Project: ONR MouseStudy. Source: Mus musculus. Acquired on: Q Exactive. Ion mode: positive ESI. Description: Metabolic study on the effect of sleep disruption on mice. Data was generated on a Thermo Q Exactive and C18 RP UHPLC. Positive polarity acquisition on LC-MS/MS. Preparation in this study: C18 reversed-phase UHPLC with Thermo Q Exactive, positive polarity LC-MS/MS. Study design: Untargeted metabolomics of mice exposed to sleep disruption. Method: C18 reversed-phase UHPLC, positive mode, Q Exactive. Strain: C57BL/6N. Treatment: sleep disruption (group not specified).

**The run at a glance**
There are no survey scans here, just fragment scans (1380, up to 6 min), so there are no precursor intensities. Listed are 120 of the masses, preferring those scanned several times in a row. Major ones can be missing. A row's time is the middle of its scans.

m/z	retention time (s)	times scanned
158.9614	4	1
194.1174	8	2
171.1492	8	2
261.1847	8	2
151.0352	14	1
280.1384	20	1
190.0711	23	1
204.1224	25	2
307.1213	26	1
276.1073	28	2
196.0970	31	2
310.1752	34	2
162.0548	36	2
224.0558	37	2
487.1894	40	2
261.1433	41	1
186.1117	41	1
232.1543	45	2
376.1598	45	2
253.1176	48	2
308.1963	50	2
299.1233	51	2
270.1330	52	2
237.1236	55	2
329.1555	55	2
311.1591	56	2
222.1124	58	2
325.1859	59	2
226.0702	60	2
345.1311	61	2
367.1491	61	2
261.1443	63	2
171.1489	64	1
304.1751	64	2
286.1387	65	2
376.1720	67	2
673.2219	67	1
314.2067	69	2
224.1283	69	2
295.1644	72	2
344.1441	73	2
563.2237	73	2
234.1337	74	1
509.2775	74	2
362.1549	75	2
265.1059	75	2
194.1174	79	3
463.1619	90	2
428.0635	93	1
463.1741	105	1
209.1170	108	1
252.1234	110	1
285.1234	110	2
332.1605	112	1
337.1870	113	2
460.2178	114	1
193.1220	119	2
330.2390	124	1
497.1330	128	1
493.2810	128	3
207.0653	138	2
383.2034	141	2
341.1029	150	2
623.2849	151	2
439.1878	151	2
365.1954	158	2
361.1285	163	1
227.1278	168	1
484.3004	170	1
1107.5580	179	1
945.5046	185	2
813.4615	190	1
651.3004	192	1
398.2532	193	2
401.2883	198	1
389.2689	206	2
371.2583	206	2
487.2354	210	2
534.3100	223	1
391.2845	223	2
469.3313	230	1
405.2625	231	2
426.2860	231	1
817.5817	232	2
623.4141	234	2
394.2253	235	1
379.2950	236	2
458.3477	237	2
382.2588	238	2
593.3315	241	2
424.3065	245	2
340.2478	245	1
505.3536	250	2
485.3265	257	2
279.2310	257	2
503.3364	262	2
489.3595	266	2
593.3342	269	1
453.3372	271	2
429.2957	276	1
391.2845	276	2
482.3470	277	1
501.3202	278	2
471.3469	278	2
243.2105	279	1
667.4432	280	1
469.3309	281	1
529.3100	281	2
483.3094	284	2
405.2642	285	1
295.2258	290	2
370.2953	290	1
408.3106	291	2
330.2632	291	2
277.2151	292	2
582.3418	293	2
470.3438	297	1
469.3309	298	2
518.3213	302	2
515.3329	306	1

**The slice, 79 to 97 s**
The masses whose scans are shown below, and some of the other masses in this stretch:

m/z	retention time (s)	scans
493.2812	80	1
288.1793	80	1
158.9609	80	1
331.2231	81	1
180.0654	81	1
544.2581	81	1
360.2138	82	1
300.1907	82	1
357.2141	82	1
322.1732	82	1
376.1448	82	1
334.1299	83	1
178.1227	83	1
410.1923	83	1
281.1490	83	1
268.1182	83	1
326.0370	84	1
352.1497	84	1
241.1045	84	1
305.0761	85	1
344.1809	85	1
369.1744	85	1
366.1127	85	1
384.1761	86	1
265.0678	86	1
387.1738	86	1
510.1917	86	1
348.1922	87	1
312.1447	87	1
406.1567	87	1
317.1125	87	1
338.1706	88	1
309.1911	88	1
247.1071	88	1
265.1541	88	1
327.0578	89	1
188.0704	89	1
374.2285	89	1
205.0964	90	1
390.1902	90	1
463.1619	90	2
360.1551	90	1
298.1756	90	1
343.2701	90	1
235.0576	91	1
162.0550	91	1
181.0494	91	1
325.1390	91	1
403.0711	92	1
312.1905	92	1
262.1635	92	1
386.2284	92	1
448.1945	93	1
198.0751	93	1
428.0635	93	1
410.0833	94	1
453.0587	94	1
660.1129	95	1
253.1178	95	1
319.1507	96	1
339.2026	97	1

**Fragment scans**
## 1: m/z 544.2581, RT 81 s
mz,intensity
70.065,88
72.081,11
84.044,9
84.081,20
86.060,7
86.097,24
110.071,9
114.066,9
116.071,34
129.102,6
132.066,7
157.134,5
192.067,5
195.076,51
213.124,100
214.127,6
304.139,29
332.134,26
Ion C23H38N5O10+, likely [M+H]+ of C23H37N5O10; structure open. This scan alone may not settle the call. (p = 0.75).
Fragment ions:
- 332.134 C14H22NO8+
- 213.124 C10H17N2O3+
- 195.076 C9H11N2O3+
- 157.134 C8H17N2O+
- 132.066 C5H10NO3+
- 129.102 C6H13N2O+
- 116.071 C5H10NO2+
- 114.066 C4H8N3O+
- 110.071 C5H8N3+
- 86.097 C5H12N+
- 86.060 C4H8NO+
- 84.081 C5H10N+
- 84.044 C4H6NO+
- 72.081 C4H10N+
- 70.065 C4H8N+

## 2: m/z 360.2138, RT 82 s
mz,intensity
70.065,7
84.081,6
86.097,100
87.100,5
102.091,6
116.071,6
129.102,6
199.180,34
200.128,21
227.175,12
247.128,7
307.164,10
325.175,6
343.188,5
Tentatively Leu-Leu-Asp, CC(C)CC(N)C(=O)NC(CC(C)C)C(=O)NC(CC(=O)O)C(=O)O or a related isomer (C16H29N3O6, [M+H]+). (p = 0.51).
Fragment ions:
- 343.188 C16H27N2O6+
- 325.175 C16H25N2O5+
- 307.164 C16H23N2O4+
- 247.128 C10H19N2O5+
- 227.175 C12H23N2O2+
- 200.128 C10H18NO3+
- 199.180 C11H23N2O+
- 129.102 C6H13N2O+
- 116.071 C5H10NO2+
- 102.091 C5H12NO+
- 86.097 C5H12N+
- 84.081 C5H10N+
- 70.065 C4H8N+
Ranked candidates for C16H29N3O6 [M+H]+:
- Leu-Leu-Asp, CC(C)CC(N)C(=O)NC(CC(C)C)C(=O)NC(CC(=O)O)C(=O)O (30%)
- Leu-Ile-Asp, CCC(C)C(NC(=O)C(N)CC(C)C)C(=O)NC(CC(=O)O)C(=O)O (7%)
- Ile-Leu-Asp, CCC(C)C(N)C(=O)NC(CC(C)C)C(=O)NC(CC(=O)O)C(=O)O (5%)
- Ile-Ile-Asp, CCC(C)C(N)C(=O)NC(C(=O)NC(CC(=O)O)C(=O)O)C(C)CC (5%)
- not listed (53%)

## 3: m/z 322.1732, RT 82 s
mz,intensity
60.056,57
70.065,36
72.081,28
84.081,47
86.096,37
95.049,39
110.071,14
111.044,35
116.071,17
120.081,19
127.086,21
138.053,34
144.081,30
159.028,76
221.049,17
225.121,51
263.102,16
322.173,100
Ion C14H25N3NaO4+, likely [M+Na]+ of C14H25N3O4; structure open. This scan alone may not settle the call. (p = 0.90).
Fragment ions:
- 322.173 C14H25N3NaO4+ (precursor)
- 263.102 C11H16N2NaO4+
- 225.121 C9H18N2NaO3+
- 159.028 C4H5N3O4+•
- 144.081 C10H10N+
- 138.053 C5H9NNaO2+
- 127.086 C6H11N2O+
- 120.081 C8H10N+
- 116.071 C5H10NO2+
- 111.044 C6H7O2+
- 110.071 C5H8N3+
- 95.049 C6H7O+
- 86.096 C5H12N+
- 84.081 C5H10N+
- 72.081 C4H10N+
- 70.065 C4H8N+

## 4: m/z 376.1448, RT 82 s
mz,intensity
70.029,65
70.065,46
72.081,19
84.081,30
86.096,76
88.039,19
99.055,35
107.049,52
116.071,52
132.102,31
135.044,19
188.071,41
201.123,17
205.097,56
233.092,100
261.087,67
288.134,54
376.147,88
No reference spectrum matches. Formula: undetermined. Small ions: 116.071 C5H10NO2+, 107.049 C7H7O+, 99.055 C4H7N2O+, 88.039 C3H6NO2+, 86.096 C5H12N+, 84.081 C5H10N+, 72.081 C4H10N+, 70.065 C4H8N+, 70.029 C3H4NO+. Possible markers: 86.096 (leucine or isoleucine immonium), 84.081 (lysine or pipecolate immonium), 70.065 (proline immonium).

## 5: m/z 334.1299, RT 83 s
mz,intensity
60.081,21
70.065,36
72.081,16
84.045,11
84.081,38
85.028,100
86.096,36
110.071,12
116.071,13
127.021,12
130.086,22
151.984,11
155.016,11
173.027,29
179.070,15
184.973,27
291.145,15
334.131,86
Ion formula probably C14H24NO6S+. (p = 0.70).
Fragment ions:
- 334.131 C14H24NO6S+ (precursor)
- 179.070 C10H11O3+
- 173.027 C7H9O3S+
- 155.016 C7H7O2S+
- 130.086 C6H12NO2+
- 127.021 C6H7OS+
- 116.071 C5H10NO2+
- 86.096 C5H12N+
- 85.028 C4H5O2+
- 84.081 C5H10N+
- 84.045 C4H6NO+
- 72.081 C4H10N+
- 70.065 C4H8N+
- 60.081 C3H10N+

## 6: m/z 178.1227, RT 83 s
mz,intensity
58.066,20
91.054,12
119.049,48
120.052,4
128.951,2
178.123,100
Composition C11H16NO+; not identified further. (p = 1.00). Class: Benzene and substituted derivatives.
Fragment ions:
- 178.123 C11H16NO+ (precursor)
- 119.049 C8H7O+
- 91.054 C7H7+
- 58.066 C3H8N+
Ranked candidates for C11H16NO [M]+:
- (3-formylphenyl)methyl-trimethylazanium, C[N+](C)(C)Cc1cccc(C=O)c1 (34%)
- (2-formylphenyl)methyl-trimethylazanium, C[N+](C)(C)Cc1ccccc1C=O (27%)
- trimethyl(phenacyl)azanium, C[N+](C)(C)CC(=O)c1ccccc1 (16%)
- (4-formylphenyl)methyl-trimethylazanium, C[N+](C)(C)Cc1ccc(C=O)cc1 (4%)
- not listed (19%)

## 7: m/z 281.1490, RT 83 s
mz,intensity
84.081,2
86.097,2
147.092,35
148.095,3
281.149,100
Ion formula probably C14H21N2O4+. (p = 0.77).
Fragment ions:
- 281.149 C14H21N2O4+ (precursor)
- 147.092 C9H11N2+
- 86.097 C5H12N+
- 84.081 C5H10N+

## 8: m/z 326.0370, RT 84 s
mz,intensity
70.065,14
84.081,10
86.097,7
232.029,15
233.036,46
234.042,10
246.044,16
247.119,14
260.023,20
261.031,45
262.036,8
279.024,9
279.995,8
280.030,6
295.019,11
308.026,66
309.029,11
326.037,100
[M+H]+ of C11H11N5O3S2, probably Urothion, CSc1c(C(O)CO)sc2nc3nc(N)[nH]c(=O)c3nc12. (p = 0.77). Class: Pteridines and derivatives.
Fragment ions:
- 326.037 C11H12N5O3S2+ (precursor)
- 308.026 C11H10N5O2S2+
- 295.019 C10H9N5O2S2+•
- 279.995 C9H6N5O2S2+
- 279.024 C10H9N5OS2+•
- 261.031 C10H7N5O2S+•
- 260.023 C10H6N5O2S+
- 246.044 C10H8N5OS+
- 233.036 C9H7N5OS+•
- 232.029 C9H6N5OS+
- 70.065 C4H8N+
Ranked candidates for C11H11N5O3S2 [M+H]+:
- Urothion, CSc1c(C(O)CO)sc2nc3nc(N)[nH]c(=O)c3nc12 (77%)
- not listed (23%)

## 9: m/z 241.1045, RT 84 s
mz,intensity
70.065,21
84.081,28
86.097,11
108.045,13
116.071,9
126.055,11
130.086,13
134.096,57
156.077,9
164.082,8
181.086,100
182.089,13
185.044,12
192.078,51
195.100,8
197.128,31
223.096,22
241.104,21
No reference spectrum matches. Formula: undetermined. Small ions: 134.096 C9H12N+, 130.086 C6H12NO2+, 116.071 C5H10NO2+, 108.045 C6H6NO+, 86.097 C5H12N+, 84.081 C5H10N+, 70.065 C4H8N+. Possible markers: 84.081 (lysine or pipecolate immonium), 70.065 (proline immonium).

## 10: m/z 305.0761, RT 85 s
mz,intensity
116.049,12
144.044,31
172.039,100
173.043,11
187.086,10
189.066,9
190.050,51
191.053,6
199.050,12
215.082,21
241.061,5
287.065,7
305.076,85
Tentatively 2-(2-oxo-1,2-dihydroquinoline-4-carboxamido)succinic acid, O=C(O)CC(NC(=O)c1cc(O)nc2ccccc12)C(=O)O or a related isomer (C14H12N2O6, [M+H]+). (p = 0.51). Class: Carboxylic acids and derivatives.
Fragment ions:
- 305.076 C14H13N2O6+ (precursor)
- 287.065 C14H11N2O5+
- 241.061 C13H9N2O3+
- 215.082 C12H11N2O2+
- 199.050 C11H7N2O2+
- 190.050 C10H8NO3+
- 189.066 C10H9N2O2+
- 187.086 C11H11N2O+
- 172.039 C10H6NO2+
- 144.044 C9H6NO+
- 116.049 C8H6N+
Ranked candidates for C14H12N2O6 [M+H]+:
- 2-(2-oxo-1,2-dihydroquinoline-4-carboxamido)succinic acid, O=C(O)CC(NC(=O)c1cc(O)nc2ccccc12)C(=O)O (30%)
- not listed (70%)

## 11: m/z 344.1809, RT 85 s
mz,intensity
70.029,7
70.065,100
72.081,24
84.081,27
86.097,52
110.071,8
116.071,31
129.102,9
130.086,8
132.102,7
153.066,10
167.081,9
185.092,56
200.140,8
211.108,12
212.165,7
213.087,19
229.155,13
Tentatively Asp-Pro-Ile, CCC(C)C(NC(=O)C1CCCN1C(=O)C(N)CC(=O)O)C(=O)O or a related isomer (C15H25N3O6, [M+H]+). (p = 0.51).
Fragment ions:
- 229.155 C11H21N2O3+
- 213.087 C9H13N2O4+
- 212.165 C12H22NO2+
- 211.108 C10H15N2O3+
- 185.092 C8H13N2O3+
- 167.081 C8H11N2O2+
- 153.066 C7H9N2O2+
- 132.102 C6H14NO2+
- 130.086 C6H12NO2+
- 129.102 C6H13N2O+
- 116.071 C5H10NO2+
- 110.071 C5H8N3+
- 86.097 C5H12N+
- 84.081 C5H10N+
- 72.081 C4H10N+
- 70.065 C4H8N+
- 70.029 C3H4NO+
Ranked candidates for C15H25N3O6 [M+H]+:
- Asp-Pro-Ile, CCC(C)C(NC(=O)C1CCCN1C(=O)C(N)CC(=O)O)C(=O)O (25%)
- Asp-Pro-Leu, CC(C)CC(NC(=O)C1CCCN1C(=O)C(N)CC(=O)O)C(=O)O (5%)
- Asp-Ile-Pro, CCC(C)C(NC(=O)C(N)CC(=O)O)C(=O)N1CCCC1C(=O)O (4%)
- Pro-Asp-Ile, CCC(C)C(NC(=O)C(CC(=O)O)NC(=O)C1CCCN1)C(=O)O (3%)
- not listed (63%)

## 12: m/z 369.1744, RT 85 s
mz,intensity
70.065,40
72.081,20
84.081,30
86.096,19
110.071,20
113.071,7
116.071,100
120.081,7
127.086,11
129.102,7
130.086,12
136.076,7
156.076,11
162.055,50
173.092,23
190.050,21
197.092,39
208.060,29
Ion C16H25N4O6+, likely [M+H]+ of C16H24N4O6; structure open. (p = 0.80).
Fragment ions:
- 208.060 C10H10NO4+
- 197.092 C9H13N2O3+
- 190.050 C10H8NO3+
- 173.092 C7H13N2O3+
- 162.055 C9H8NO2+
- 156.076 C6H10N3O2+
- 136.076 C8H10NO+
- 130.086 C6H12NO2+
- 129.102 C6H13N2O+
- 127.086 C6H11N2O+
- 120.081 C8H10N+
- 116.071 C5H10NO2+
- 113.071 C5H9N2O+
- 110.071 C5H8N3+
- 86.096 C5H12N+
- 84.081 C5H10N+
- 72.081 C4H10N+
- 70.065 C4H8N+

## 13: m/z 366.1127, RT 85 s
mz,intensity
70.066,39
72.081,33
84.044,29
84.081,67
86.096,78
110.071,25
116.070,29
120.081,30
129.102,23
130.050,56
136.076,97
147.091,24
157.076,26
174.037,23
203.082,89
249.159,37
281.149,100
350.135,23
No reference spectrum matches. Formula: undetermined. Small ions: 157.076 C10H9N2+, 147.091 C9H11N2+, 136.076 C8H10NO+, 130.050 C5H8NO3+, 129.102 C6H13N2O+, 120.081 C8H10N+, 116.070 C5H10NO2+, 86.096 C5H12N+, 84.081 C5H10N+, 84.044 C4H6NO+, 72.081 C4H10N+, 70.066 C4H8N+. Possible markers: 136.076 (tyrosine immonium), 120.081 (phenylalanine immonium), 84.081 (lysine or pipecolate immonium).

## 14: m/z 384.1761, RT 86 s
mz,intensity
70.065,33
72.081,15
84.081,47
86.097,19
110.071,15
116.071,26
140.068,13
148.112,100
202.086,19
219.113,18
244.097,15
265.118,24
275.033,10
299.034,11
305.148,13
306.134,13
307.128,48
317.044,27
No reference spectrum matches. Ranked ion formulas (unconfirmed): C17H26N3O7+ 0.70. Top candidate: [M+H]+ of C17H25N3O7. Assuming C17H26N3O7+: peaks explained: 307.128 C15H19N2O5+, 306.134 C16H20NO5+, 305.148 C16H21N2O4+, 265.118 C13H17N2O4+, 244.097 C14H14NO3+, 219.113 C12H15N2O2+, 202.086 C12H12NO2+, 148.112 C10H14N+, 116.071 C5H10NO2+, 110.071 C5H8N3+, 86.097 C5H12N+, 84.081 C5H10N+, 72.081 C4H10N+, 70.065 C4H8N+.

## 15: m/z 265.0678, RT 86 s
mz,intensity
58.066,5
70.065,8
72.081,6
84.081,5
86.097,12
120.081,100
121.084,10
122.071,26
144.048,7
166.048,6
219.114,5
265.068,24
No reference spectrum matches. Formula: undetermined. Small ions: 86.097 C5H12N+, 84.081 C5H10N+.

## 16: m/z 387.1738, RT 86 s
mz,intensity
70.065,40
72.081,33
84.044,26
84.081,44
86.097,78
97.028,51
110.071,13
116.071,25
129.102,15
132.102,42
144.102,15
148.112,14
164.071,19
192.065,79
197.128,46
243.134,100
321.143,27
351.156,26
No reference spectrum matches. Formula: undetermined. Small ions: 148.112 C10H14N+, 129.102 C6H13N2O+, 116.071 C5H10NO2+, 110.071 C5H8N3+, 97.028 C5H5O2+, 86.097 C5H12N+, 84.081 C5H10N+, 84.044 C4H6NO+, 72.081 C4H10N+, 70.065 C4H8N+. Possible markers: 86.097 (leucine or isoleucine immonium), 84.081 (lysine or pipecolate immonium), 84.044 (glutamate or glutamine fragment).

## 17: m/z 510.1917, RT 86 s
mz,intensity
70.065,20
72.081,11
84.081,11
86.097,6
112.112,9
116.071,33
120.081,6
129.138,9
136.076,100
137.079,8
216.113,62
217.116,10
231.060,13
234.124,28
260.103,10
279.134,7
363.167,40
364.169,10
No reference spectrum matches. Formula: undetermined. Small ions: 136.076 C8H10NO+, 129.138 C7H17N2+, 120.081 C8H10N+, 116.071 C5H10NO2+, 112.112 C7H14N+, 86.097 C5H12N+, 84.081 C5H10N+, 72.081 C4H10N+, 70.065 C4H8N+. Possible markers: 136.076 (tyrosine immonium), 70.065 (proline immonium).

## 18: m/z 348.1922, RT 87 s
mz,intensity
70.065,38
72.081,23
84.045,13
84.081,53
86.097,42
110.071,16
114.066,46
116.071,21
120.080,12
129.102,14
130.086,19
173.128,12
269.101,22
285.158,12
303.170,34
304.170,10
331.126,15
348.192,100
Ion formula probably C18H26N3O4+. Another ion of the same compound would help confirm this. (p = 0.89).
Fragment ions:
- 348.192 C18H26N3O4+ (precursor)
- 303.170 C17H23N2O3+
- 173.128 C8H17N2O2+
- 130.086 C6H12NO2+
- 129.102 C6H13N2O+
- 120.080 C8H10N+
- 116.071 C5H10NO2+
- 114.066 C4H8N3O+
- 110.071 C5H8N3+
- 86.097 C5H12N+
- 84.081 C5H10N+
- 84.045 C4H6NO+
- 72.081 C4H10N+
- 70.065 C4H8N+

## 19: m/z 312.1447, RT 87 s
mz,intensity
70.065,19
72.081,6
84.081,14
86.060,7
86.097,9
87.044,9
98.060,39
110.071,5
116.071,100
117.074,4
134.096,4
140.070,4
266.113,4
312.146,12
Ion formula probably C15H22NO6+. This scan alone may not settle the call. (p = 0.70).
Fragment ions:
- 312.146 C15H22NO6+ (precursor)
- 140.070 C7H10NO2+
- 134.096 C9H12N+
- 116.071 C5H10NO2+
- 98.060 C5H8NO+
- 87.044 C4H7O2+
- 86.097 C5H12N+
- 86.060 C4H8NO+
- 84.081 C5H10N+
- 72.081 C4H10N+
- 70.065 C4H8N+

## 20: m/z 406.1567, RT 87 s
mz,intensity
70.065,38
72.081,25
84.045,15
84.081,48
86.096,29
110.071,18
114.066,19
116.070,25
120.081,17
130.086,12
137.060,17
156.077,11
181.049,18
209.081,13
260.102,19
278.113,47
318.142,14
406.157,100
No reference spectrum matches. Ranked ion formulas (unconfirmed): C20H22F2N3O4+ 0.60; C14H24N5O9+ 0.36. Top candidate: [M+H]+ of C20H21F2N3O4. Assuming C20H22F2N3O4+: assigned ions: 318.142 C17H18F2N3O+, 278.113 C13H16N3O4+, 260.102 C13H14N3O3+, 209.081 C11H13O4+, 181.049 C9H9O4+, 137.060 C8H9O2+, 130.086 C6H12NO2+, 120.081 C8H10N+, 116.070 C5H10NO2+, 114.066 C4H8N3O+, 110.071 C5H8N3+, 86.096 C5H12N+, 84.081 C5H10N+, 84.045 C4H6NO+, 72.081 C4H10N+, 70.065 C4H8N+.

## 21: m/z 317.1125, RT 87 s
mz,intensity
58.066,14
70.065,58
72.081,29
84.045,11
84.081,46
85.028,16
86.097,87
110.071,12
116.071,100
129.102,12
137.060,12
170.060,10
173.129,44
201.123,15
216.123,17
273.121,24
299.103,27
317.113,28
Tentatively Glutamylphenylalanine, NC(CCC(=O)NC(Cc1ccccc1)C(=O)O)C(=O)O or a related isomer (C14H18N2O5, [M+Na]+). This scan alone may not settle the call. (p = 0.66).
Fragment ions:
- 317.113 C14H18N2NaO5+ (precursor)
- 273.121 C13H18N2NaO3+
- 170.060 C11H8NO+
- 137.060 C8H9O2+
- 129.102 C6H13N2O+
- 116.071 C5H10NO2+
- 86.097 C5H12N+
- 85.028 C4H5O2+
- 84.081 C5H10N+
- 84.045 C4H6NO+
- 72.081 C4H10N+
- 70.065 C4H8N+
- 58.066 C3H8N+
Ranked candidates for C14H18N2O5 [M+Na]+:
- Glutamylphenylalanine, NC(CCC(=O)NC(Cc1ccccc1)C(=O)O)C(=O)O (41%)
- not listed (59%)

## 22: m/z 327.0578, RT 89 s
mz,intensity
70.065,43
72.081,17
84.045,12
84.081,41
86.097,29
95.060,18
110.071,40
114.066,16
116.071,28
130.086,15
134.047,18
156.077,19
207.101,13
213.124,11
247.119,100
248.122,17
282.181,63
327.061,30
Elutes with scan 10, and the two masses fit one molecule, C14H12N2O6, as [M+H]+ there and [M+Na]+ here. That would make the ion C14H12N2NaO6+.

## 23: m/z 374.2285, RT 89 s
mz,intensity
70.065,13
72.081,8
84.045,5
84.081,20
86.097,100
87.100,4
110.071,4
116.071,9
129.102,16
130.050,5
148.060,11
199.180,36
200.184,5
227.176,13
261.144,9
Tentatively Ile-Ile-Glu, CCC(C)C(N)C(=O)NC(C(=O)NC(CCC(=O)O)C(=O)O)C(C)CC or a related isomer (C17H31N3O6, [M+H]+). (p = 0.51).
Fragment ions:
- 261.144 C11H21N2O5+
- 227.176 C12H23N2O2+
- 199.180 C11H23N2O+
- 148.060 C5H10NO4+
- 130.050 C5H8NO3+
- 129.102 C6H13N2O+
- 116.071 C5H10NO2+
- 110.071 C5H8N3+
- 86.097 C5H12N+
- 84.081 C5H10N+
- 84.045 C4H6NO+
- 72.081 C4H10N+
- 70.065 C4H8N+
Ranked candidates for C17H31N3O6 [M+H]+:
- Ile-Ile-Glu, CCC(C)C(N)C(=O)NC(C(=O)NC(CCC(=O)O)C(=O)O)C(C)CC (16%)
- Leu-Leu-Glu, CC(C)CC(N)C(=O)NC(CC(C)C)C(=O)NC(CCC(=O)O)C(=O)O (10%)
- Ile-Leu-Glu, CCC(C)C(N)C(=O)NC(CC(C)C)C(=O)NC(CCC(=O)O)C(=O)O (7%)
- Leu-Ile-Glu, CCC(C)C(NC(=O)C(N)CC(C)C)C(=O)NC(CCC(=O)O)C(=O)O (5%)
- not listed (62%)

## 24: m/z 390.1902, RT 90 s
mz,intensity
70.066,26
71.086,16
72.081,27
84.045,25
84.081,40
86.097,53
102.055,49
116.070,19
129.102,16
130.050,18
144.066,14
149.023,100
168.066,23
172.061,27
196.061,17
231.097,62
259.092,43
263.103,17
Ion formula probably C21H28NO6+. This scan alone may not settle the call. (p = 0.83).
Fragment ions:
- 196.061 C9H10NO4+
- 172.061 C7H10NO4+
- 168.066 C8H10NO3+
- 149.023 C8H5O3+
- 144.066 C6H10NO3+
- 130.050 C5H8NO3+
- 116.070 C5H10NO2+
- 102.055 C4H8NO2+
- 86.097 C5H12N+
- 84.081 C5H10N+
- 84.045 C4H6NO+
- 72.081 C4H10N+
- 71.086 C5H11+
- 70.066 C4H8N+

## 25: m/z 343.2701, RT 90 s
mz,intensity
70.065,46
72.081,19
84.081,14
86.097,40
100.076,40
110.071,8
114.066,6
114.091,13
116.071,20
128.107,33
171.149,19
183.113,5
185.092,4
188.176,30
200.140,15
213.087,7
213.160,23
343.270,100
Ion C17H35N4O3+, likely [M+H]+ of C17H34N4O3; structure open. (p = 0.78).
Fragment ions:
- 343.270 C17H35N4O3+ (precursor)
- 213.160 C11H21N2O2+
- 200.140 C9H18N3O2+
- 188.176 C9H22N3O+
- 185.092 C8H13N2O3+
- 183.113 C9H15N2O2+
- 171.149 C9H19N2O+
- 128.107 C7H14NO+
- 116.071 C5H10NO2+
- 114.091 C6H12NO+
- 114.066 C4H8N3O+
- 110.071 C5H8N3+
- 100.076 C5H10NO+
- 86.097 C5H12N+
- 84.081 C5H10N+
- 72.081 C4H10N+
- 70.065 C4H8N+

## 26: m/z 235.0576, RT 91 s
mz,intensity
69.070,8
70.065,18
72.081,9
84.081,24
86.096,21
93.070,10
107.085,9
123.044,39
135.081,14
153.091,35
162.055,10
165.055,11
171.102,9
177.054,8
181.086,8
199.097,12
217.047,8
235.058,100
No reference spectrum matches. Formula: undetermined. Mass differences fit H2O to 217.047. Small ions: 135.081 C9H11O+, 107.085 C8H11+, 93.070 C7H9+, 86.096 C5H12N+, 84.081 C5H10N+, 72.081 C4H10N+, 70.065 C4H8N+, 69.070 C5H9+. Possible markers: 86.096 (leucine or isoleucine immonium), 84.081 (lysine or pipecolate immonium), 70.065 (proline immonium).

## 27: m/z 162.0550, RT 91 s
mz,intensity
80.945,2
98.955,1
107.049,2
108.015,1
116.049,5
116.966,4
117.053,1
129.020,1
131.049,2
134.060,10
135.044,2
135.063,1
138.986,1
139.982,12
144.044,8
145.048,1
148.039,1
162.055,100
Ion C9H8NO2+, likely [M+H]+ of C9H7NO2; structure open. (p = 0.81).
Fragment ions:
- 162.055 C9H8NO2+ (precursor)
- 148.039 C8H6NO2+
- 144.044 C9H6NO+
- 135.044 C8H7O2+
- 134.060 C8H8NO+
- 116.049 C8H6N+
- 107.049 C7H7O+
Ranked candidates for C9H7NO2 [M+H]+:
- 2,4-Quinolinediol, Oc1cc(O)c2ccccc2n1 (13%)
- 2,3-dihydroisoquinoline-1,4-dione, O=C1CNC(=O)c2ccccc21 (4%)
- quinoline-2,6-diol, Oc1ccc2nc(O)ccc2c1 (3%)
- 1,2-dihydroisoquinoline-3,4-dione, O=C1NCc2ccccc2C1=O (3%)
- not listed (77%)

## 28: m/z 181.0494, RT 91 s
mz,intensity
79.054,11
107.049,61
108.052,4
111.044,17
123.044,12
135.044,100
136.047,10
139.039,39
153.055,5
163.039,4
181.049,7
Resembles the [M+H-H2O]+ spectrum of Tropic acid (O=C(O)C(CO)c1ccccc1, m/z 149.0597); the precursor differs by +O2. That gives C9H9O4+. The scaffold is a hypothesis.
Fragment ions:
- 181.049 C9H9O4+ (precursor)
- 163.039 C9H7O3+
- 153.055 C8H9O3+
- 139.039 C7H7O3+
- 135.044 C8H7O2+
- 123.044 C7H7O2+
- 111.044 C6H7O2+
- 107.049 C7H7O+
- 79.054 C6H7+

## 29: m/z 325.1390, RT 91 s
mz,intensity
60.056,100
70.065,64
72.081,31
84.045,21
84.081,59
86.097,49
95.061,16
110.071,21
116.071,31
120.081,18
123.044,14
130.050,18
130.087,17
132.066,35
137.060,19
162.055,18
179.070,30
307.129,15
Ion C15H21N2O6+, likely [M+H]+ of C15H20N2O6; structure open. (p = 0.87). Class: Carboxylic acids and derivatives. This scan alone may not settle the call.
Fragment ions:
- 307.129 C15H19N2O5+
- 179.070 C10H11O3+
- 162.055 C9H8NO2+
- 137.060 C8H9O2+
- 132.066 C5H10NO3+
- 130.087 C6H12NO2+
- 130.050 C5H8NO3+
- 123.044 C7H7O2+
- 120.081 C8H10N+
- 116.071 C5H10NO2+
- 95.061 C5H7N2+
- 86.097 C5H12N+
- 84.081 C5H10N+
- 84.045 C4H6NO+
- 72.081 C4H10N+
- 70.065 C4H8N+
Ranked candidates for C15H20N2O6 [M+H]+:
- COC(=O)C(Cc1ccc(O)cc1)NC(=O)CCC(N)C(=O)O (in silico) (16%)
- not listed (84%)

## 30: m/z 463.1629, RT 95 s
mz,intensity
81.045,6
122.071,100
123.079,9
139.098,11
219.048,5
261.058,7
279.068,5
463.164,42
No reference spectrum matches. Formula: undetermined. Small ions: 139.098 C6H11N4+, 81.045 C4H5N2+.

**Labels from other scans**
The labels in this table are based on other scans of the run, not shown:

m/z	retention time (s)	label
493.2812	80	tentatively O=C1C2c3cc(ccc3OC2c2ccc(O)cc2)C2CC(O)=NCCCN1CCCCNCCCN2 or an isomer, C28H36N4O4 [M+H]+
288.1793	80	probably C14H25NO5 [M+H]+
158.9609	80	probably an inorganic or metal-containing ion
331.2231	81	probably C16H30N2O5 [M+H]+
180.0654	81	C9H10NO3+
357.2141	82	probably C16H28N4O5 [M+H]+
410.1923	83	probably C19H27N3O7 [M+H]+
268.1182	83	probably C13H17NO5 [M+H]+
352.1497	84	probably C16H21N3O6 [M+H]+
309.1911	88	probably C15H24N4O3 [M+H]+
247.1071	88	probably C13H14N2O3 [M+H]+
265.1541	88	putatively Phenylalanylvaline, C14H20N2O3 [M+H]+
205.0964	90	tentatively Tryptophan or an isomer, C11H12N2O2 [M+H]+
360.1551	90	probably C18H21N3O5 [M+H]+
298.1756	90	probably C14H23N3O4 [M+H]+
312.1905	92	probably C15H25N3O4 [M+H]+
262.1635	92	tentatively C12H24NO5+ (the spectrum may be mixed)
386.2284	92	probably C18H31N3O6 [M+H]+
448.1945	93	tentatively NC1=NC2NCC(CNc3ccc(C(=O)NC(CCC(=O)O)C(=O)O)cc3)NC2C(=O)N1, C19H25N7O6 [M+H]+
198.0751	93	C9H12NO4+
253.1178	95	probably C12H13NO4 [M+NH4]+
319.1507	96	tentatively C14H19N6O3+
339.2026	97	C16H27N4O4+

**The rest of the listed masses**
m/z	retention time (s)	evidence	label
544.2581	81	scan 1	probably C23H37N5O10 [M+H]+
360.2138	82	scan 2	tentatively Leu-Leu-Asp or an isomer, C16H29N3O6 [M+H]+
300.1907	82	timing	probably [M+H]+ of the molecule that gives 322.1732 (C14H25N3O4)
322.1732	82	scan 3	probably C14H25N3O4 [M+Na]+
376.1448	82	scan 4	no label
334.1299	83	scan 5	tentatively C14H24NO6S+
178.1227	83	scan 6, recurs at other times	C11H16NO+ (perhaps background, or a peak's tail)
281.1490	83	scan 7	tentatively C14H21N2O4+
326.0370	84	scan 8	likely Urothion, C11H11N5O3S2 [M+H]+
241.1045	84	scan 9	no label
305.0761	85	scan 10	tentatively 2-(2-oxo-1,2-dihydroquinoline-4-carboxamido)succinic acid or an isomer, C14H12N2O6 [M+H]+
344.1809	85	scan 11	tentatively Asp-Pro-Ile or an isomer, C15H25N3O6 [M+H]+
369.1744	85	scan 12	probably C16H24N4O6 [M+H]+
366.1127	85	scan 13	no label
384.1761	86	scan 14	no label
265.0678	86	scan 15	no label
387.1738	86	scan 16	no label
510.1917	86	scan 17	no label
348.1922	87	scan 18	tentatively C18H26N3O4+
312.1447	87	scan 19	tentatively C15H22NO6+
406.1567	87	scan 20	no label
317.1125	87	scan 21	tentatively Glutamylphenylalanine or an isomer, C14H18N2O5 [M+Na]+
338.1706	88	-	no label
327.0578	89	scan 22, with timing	probably [M+Na]+ of the molecule that gives 305.0761 (C14H12N2O6)
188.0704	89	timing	probably [M+H-NH3]+ of the molecule that gives 205.0964 (tentatively Tryptophan or an isomer)
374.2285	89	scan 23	tentatively Ile-Ile-Glu or an isomer, C17H31N3O6 [M+H]+
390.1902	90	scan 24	tentatively C21H28NO6+
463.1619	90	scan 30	no label
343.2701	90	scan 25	probably C17H34N4O3 [M+H]+
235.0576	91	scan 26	no label
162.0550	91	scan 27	probably C9H7NO2 [M+H]+
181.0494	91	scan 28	C9H9O4+
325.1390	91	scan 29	probably C15H20N2O6 [M+H]+
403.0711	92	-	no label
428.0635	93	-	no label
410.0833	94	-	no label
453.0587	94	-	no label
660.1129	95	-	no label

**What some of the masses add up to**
- At 82 s, 2 masses probably come from one molecule, C14H25N3O4: 322.1732 [M+Na]+ and 300.1907 [M+H]+.
- At 85 s, 2 masses probably come from one molecule, tentatively 2-(2-oxo-1,2-dihydroquinoline-4-carboxamido)succinic acid or an isomer (C14H12N2O6): 305.0761 [M+H]+ and 327.0578 [M+Na]+.
- At 90 s, 2 masses probably come from one molecule, tentatively Tryptophan or an isomer (C11H12N2O2): 205.0964 [M+H]+ and 188.0704 [M+H-NH3]+.